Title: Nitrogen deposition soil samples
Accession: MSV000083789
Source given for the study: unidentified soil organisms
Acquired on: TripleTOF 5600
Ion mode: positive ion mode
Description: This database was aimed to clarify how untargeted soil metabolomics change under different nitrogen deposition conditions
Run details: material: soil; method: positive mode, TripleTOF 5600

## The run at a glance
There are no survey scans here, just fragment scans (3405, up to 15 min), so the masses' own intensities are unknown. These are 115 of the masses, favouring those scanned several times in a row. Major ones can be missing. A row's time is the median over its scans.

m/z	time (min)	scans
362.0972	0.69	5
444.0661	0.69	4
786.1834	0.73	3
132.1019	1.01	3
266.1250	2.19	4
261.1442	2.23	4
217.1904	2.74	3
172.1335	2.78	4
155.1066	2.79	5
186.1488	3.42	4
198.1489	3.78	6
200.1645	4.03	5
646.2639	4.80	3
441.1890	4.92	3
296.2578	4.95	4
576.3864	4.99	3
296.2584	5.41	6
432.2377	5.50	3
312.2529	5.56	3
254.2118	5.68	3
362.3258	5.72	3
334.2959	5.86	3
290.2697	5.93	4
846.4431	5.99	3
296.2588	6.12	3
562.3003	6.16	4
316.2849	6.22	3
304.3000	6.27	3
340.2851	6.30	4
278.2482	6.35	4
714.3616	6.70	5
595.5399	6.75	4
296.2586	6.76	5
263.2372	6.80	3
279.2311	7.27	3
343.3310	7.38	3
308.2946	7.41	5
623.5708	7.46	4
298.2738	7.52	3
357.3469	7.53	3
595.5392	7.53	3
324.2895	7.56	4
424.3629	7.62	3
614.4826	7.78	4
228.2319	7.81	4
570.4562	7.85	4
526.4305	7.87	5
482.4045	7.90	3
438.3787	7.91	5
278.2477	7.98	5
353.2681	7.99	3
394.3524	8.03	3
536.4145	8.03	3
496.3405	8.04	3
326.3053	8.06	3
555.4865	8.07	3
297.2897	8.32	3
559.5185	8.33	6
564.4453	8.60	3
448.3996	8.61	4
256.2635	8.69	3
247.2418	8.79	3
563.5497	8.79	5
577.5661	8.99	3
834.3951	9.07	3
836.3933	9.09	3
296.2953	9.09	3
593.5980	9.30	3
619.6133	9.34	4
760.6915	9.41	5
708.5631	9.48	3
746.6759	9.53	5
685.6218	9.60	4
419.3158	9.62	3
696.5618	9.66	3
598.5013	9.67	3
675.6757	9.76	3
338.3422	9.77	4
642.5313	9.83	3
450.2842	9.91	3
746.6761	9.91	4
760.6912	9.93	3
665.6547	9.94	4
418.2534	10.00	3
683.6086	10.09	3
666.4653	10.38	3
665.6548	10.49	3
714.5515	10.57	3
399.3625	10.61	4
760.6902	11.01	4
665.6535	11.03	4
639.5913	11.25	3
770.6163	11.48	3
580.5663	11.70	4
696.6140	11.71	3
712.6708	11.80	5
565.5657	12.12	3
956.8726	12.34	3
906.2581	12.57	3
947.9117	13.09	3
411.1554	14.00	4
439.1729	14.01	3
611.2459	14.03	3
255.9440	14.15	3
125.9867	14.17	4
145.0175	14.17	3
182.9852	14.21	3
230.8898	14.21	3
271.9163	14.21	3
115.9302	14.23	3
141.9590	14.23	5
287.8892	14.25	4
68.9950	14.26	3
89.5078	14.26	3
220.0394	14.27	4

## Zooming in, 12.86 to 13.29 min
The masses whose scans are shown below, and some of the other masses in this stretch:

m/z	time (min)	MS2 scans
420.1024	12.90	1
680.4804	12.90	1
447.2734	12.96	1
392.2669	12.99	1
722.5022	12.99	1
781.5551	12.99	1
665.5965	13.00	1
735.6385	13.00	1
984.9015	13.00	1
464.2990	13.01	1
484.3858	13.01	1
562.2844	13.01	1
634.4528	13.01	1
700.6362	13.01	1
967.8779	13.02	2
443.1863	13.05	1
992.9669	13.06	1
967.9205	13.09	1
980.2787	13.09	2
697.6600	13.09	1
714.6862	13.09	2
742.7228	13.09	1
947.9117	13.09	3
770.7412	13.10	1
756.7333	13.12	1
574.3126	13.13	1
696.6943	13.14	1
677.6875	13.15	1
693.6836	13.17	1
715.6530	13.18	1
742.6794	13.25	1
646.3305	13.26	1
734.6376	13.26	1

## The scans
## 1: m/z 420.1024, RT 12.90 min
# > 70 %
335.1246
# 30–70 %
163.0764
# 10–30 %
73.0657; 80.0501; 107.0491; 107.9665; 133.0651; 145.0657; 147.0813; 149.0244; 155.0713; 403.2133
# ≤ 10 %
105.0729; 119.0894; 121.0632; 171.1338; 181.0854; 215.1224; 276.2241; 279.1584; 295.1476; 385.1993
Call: Best ion formula, uncertain: C19H16F6NO3+.
Chance of each structure for C19H15F6NO3 [M+H]+:
COc1ccc(C(C)=O)cc1CC(=O)Nc1cc(C(F)(F)F)cc(C(F)(F)F)c1 14%
something else 86%
Peak formulas, by exact mass:
215.1224 C15H16F+
181.0854 C10H13O3+
155.0713 C8H11O3+
149.0244 C8H5O3+
73.0657 C4H9O+

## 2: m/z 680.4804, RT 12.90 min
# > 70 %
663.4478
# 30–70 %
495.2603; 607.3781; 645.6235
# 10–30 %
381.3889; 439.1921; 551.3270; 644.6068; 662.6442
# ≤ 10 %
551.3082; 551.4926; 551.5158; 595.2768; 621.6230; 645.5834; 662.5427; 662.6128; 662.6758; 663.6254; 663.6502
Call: Best ion formula, uncertain: C42H67NO4P+. This spectrum alone may not be enough to confirm it.

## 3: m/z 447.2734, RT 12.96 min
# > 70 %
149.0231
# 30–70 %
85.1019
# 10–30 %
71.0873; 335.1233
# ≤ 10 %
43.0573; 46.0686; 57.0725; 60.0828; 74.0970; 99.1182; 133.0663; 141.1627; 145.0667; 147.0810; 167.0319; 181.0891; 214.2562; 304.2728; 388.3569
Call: Best ion formula, uncertain: C26H39O6+. This ion alone may not settle the call.
Peak formulas, by exact mass:
149.0231 C8H5O3+
141.1627 C10H21+
99.1182 C7H15+
85.1019 C6H13+

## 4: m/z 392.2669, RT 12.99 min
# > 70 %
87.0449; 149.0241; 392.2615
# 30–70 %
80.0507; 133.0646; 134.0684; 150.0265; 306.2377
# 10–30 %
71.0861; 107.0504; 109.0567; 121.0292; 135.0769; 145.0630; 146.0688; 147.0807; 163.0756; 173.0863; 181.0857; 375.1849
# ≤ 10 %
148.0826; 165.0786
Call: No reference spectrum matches. No formula scored well. By mass alone: 87.0449 C4H7O2+, 80.0507 C5H6N+, 71.0861 C5H11+.

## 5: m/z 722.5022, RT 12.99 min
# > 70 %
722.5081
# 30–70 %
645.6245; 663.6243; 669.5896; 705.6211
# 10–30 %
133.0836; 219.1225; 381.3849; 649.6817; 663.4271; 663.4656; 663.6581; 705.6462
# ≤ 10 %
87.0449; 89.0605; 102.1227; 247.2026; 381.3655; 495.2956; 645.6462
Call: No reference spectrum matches. No formula scored well. Precursor loses C3H9N to 663.4271. By mass alone: 89.0605 C4H9O2+, 87.0449 C4H7O2+.

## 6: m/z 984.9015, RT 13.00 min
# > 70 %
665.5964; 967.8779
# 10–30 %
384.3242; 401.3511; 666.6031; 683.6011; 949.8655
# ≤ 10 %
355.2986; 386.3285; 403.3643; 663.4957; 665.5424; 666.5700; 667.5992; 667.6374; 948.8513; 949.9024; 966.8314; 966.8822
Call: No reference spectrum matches. No formula scored well. Precursor loses NH3 to 967.8779, H2O + NH3 to 949.8655.

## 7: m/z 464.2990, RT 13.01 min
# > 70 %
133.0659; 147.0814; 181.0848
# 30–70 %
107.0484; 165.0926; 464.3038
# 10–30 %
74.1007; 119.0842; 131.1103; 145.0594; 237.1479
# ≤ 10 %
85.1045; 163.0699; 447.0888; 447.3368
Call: Ion formula C26H42NO6+; adduct and structure open.
Peak formulas, by exact mass:
464.3038 precursor
237.1479 C14H21O3+
181.0848 C10H13O3+
147.0814 C10H11O+
133.0659 C9H9O+
119.0842 C9H11+
107.0484 C7H7O+

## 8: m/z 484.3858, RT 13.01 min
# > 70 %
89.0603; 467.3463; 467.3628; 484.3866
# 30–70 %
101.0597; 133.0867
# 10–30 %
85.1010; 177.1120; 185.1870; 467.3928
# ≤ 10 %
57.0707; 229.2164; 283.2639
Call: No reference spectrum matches. Ranked ion formulas (unconfirmed): C23H55N3O5P+, score 0.12. By mass alone: 89.0603 C4H9O2+, 85.1010 C6H13+. Often a marker: 89.0603 (polyethylene glycol unit); isomers are possible.

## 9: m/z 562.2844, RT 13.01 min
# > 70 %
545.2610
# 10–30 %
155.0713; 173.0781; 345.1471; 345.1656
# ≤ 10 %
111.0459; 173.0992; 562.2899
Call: Best ion formula, uncertain: C26H44NO12+.
Peak formulas, by exact mass:
562.2899 precursor
545.2610 C26H41O12+
155.0713 C8H11O3+

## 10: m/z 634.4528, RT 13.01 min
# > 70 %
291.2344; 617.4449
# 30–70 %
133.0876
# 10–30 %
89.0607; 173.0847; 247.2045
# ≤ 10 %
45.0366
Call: Ion formula C33H64NO10+; adduct and structure open. Class: Phenol ethers.
Peak formulas, by exact mass:
291.2344 C19H31O2+
247.2045 C17H27O+
89.0607 C4H9O2+

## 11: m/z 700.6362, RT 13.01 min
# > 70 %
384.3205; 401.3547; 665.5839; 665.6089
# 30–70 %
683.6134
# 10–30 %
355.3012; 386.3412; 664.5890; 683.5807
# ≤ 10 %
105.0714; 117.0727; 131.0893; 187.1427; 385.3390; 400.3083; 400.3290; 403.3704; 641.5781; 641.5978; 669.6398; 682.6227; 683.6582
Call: Best ion formula, uncertain: C44H82N3O3+.
Peak formulas, by exact mass:
683.6134 C44H79N2O3+
641.5978 C42H77N2O2+
401.3547 C26H45N2O+
400.3290 C25H42N3O+
385.3390 C22H45N2O3+
384.3205 C21H42N3O3+
355.3012 C25H39O+

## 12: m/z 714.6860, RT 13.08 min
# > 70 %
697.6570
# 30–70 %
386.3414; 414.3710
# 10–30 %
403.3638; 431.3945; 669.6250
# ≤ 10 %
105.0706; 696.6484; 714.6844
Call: Ion C46H88N3O2+, likely [M+NH4]+ of C46H84N2O2; structure open.
Chance of each structure for C46H84N2O2 [M+NH4]+:
CCCCCCCCCCCCCCCCCCCC(=O)NCc1cccc(CNC(=O)CCCCCCCCCCCCCCCCC)c1 (in silico) 16%
something else 84%
Peak formulas, by exact mass:
714.6844 precursor
697.6570 C46H85N2O2+
669.6250 C44H81N2O2+
414.3710 C28H48NO+
386.3414 C26H44NO+
105.0706 C8H9+

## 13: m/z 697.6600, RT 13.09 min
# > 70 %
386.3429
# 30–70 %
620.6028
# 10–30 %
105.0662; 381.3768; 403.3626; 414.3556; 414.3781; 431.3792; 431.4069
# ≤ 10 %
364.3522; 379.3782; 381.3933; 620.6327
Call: Appears at about the same time as scan 12, and the two masses fit one molecule, C46H84N2O2, as [M+NH4]+ there and [M+H]+ here. So this ion is probably C46H85N2O2+.
Chance of each structure for C46H84N2O2 [M+H]+:
CCCCCCCCCCCCCCCCCCCC(=O)NCc1cccc(CNC(=O)CCCCCCCCCCCCCCCCC)c1 (in silico) 12%
something else 88%
Peak formulas, by exact mass:
386.3429 C26H44NO+
105.0662 C3H9N2O2+

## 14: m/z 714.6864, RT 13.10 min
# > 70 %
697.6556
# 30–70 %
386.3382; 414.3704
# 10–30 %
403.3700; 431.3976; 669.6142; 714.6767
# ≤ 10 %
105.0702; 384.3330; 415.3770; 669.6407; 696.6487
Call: Ion C46H88N3O2+, likely [M+NH4]+ of C46H84N2O2; structure open.
Chance of each structure for C46H84N2O2 [M+NH4]+:
CCCCCCCCCCCCCCCCCCCC(=O)NCc1cccc(CNC(=O)CCCCCCCCCCCCCCCCC)c1 (in silico) 16%
something else 84%
Peak formulas, by exact mass:
697.6556 C46H85N2O2+
431.3976 C28H51N2O+
414.3704 C28H48NO+
403.3700 C26H47N2O+
386.3382 C26H44NO+
105.0702 C8H9+

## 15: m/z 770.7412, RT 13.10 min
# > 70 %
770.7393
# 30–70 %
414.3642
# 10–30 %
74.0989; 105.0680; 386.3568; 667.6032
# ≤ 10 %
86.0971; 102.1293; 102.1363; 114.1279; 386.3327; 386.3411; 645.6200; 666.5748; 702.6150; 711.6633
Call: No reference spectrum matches. No formula scored well. Precursor loses C3H9N to 711.6633. By mass alone: 114.1279 C7H16N+, 86.0971 C5H12N+.

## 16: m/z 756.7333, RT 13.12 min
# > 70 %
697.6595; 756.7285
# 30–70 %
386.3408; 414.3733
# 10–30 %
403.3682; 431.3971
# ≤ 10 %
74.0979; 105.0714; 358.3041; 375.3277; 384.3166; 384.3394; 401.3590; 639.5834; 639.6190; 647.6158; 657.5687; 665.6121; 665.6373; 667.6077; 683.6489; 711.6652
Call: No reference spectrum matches. Ranked ion formulas (unconfirmed): C49H94N3O2+, score 0.60. Assuming C49H94N3O2+: assigned ions: 697.6595 C46H85N2O2+, 683.6489 C45H83N2O2+, 639.6190 C43H79N2O+, 431.3971 C28H51N2O+, 414.3733 C28H48NO+, 403.3682 C26H47N2O+, 386.3408 C26H44NO+, 384.3394 C25H42N3+. Precursor loses C3H9N to 697.6595.

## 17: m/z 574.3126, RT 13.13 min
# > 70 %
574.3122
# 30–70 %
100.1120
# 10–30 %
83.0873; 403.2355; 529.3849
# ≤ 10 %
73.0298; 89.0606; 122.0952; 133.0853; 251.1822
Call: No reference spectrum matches. No formula scored well. By mass alone: 100.1120 C6H14N+, 89.0606 C4H9O2+, 73.0298 C3H5O2+. Often a marker: 89.0606 (polyethylene glycol unit); isomers are possible.

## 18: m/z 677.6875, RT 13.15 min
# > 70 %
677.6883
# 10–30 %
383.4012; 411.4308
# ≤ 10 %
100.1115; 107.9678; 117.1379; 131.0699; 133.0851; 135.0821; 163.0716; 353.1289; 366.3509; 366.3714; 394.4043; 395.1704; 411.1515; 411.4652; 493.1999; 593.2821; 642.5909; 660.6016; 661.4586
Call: Ion C44H89N2O2+, likely [M+H]+ of C44H88N2O2; structure open.
Chance of each structure for C44H88N2O2 [M+H]+:
CCCCCCCCCCCCCCCCCCCC(=O)NCCCCCCNC(=O)CCCCCCCCCCCCCCCCC (in silico) 16%
something else 84%
Peak formulas, by exact mass:
677.6883 precursor
411.4652 C27H59N2+
411.4308 C26H55N2O+
394.4043 C26H52NO+
383.4012 C24H51N2O+
366.3714 C24H48NO+
117.1379 C6H17N2+
100.1115 C6H14N+

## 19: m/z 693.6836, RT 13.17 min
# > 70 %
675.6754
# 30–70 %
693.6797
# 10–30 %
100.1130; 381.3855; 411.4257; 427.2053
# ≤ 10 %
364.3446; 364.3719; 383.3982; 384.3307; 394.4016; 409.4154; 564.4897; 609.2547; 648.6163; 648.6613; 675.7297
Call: Best ion formula, uncertain: C44H89N2O3+.
Peak formulas, by exact mass:
693.6797 precursor
675.6754 C44H87N2O2+
409.4154 C26H53N2O+
394.4016 C26H52NO+
383.3982 C24H51N2O+
381.3855 C24H49N2O+
100.1130 C6H14N+

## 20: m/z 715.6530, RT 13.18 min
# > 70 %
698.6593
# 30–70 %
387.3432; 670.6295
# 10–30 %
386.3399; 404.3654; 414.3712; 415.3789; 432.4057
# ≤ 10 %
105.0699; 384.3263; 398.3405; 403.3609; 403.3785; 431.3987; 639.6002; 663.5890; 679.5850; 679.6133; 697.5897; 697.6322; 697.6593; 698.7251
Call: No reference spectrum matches. Ranked ion formulas (unconfirmed): C42H87N2O6+, score 0.12. Precursor loses CH3NO to 670.6295. By mass alone: 105.0699 C8H9+.

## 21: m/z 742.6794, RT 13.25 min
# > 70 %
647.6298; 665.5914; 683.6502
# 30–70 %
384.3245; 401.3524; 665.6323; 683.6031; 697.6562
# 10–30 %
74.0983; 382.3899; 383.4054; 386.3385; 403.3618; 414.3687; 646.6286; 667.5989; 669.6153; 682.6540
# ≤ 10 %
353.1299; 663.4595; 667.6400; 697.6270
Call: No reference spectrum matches. No formula scored well. Precursor loses CH3NO to 697.6562, C3H9N to 683.6031, C2H4O2 to 682.6540.

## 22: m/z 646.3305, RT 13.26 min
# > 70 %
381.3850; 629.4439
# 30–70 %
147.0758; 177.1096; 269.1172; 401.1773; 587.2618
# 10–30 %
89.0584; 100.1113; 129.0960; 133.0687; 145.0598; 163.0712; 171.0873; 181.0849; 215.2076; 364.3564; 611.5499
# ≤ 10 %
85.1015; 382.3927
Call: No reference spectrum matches. No formula scored well. By mass alone: 145.0598 C5H9N2O3+, 100.1113 C6H14N+, 89.0584 C4H9O2+, 85.1015 C6H13+.

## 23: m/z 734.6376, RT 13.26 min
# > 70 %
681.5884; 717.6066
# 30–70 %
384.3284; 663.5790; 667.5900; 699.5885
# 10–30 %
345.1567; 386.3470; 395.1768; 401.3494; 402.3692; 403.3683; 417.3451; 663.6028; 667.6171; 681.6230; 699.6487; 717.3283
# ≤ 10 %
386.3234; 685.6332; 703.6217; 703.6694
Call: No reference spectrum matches. No formula scored well. Precursor loses NH3 to 717.6066.

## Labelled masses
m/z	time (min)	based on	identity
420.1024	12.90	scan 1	tentatively C19H16F6NO3+
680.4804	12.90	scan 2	tentatively C42H67NO4P+
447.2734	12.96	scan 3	tentatively C26H39O6+
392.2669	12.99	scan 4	not assigned
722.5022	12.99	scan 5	not assigned
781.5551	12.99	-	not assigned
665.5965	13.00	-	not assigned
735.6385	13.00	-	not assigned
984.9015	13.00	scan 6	not assigned
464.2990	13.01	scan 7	C26H42NO6+
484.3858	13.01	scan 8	not assigned
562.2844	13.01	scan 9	tentatively C26H44NO12+
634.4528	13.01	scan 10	C33H64NO10+
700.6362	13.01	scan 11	tentatively C44H82N3O3+
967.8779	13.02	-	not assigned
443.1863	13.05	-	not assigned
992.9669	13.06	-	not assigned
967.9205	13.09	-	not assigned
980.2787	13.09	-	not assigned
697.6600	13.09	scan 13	probably C46H84N2O2 [M+H]+
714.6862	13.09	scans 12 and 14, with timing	probably [M+NH4]+ of the molecule that gives 697.6600 (C46H84N2O2)
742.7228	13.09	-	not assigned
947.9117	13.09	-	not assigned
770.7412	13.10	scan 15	not assigned
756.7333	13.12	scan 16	not assigned
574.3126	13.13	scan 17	not assigned
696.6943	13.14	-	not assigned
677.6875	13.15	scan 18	probably C44H88N2O2 [M+H]+
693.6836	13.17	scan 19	tentatively C44H89N2O3+
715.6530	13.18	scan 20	not assigned
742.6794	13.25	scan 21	not assigned
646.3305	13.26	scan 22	not assigned
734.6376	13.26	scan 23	not assigned

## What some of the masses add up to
- At 13.09 min, 2 masses probably come from one molecule, C46H84N2O2: 697.6600 [M+H]+ and 714.6862 [M+NH4]+.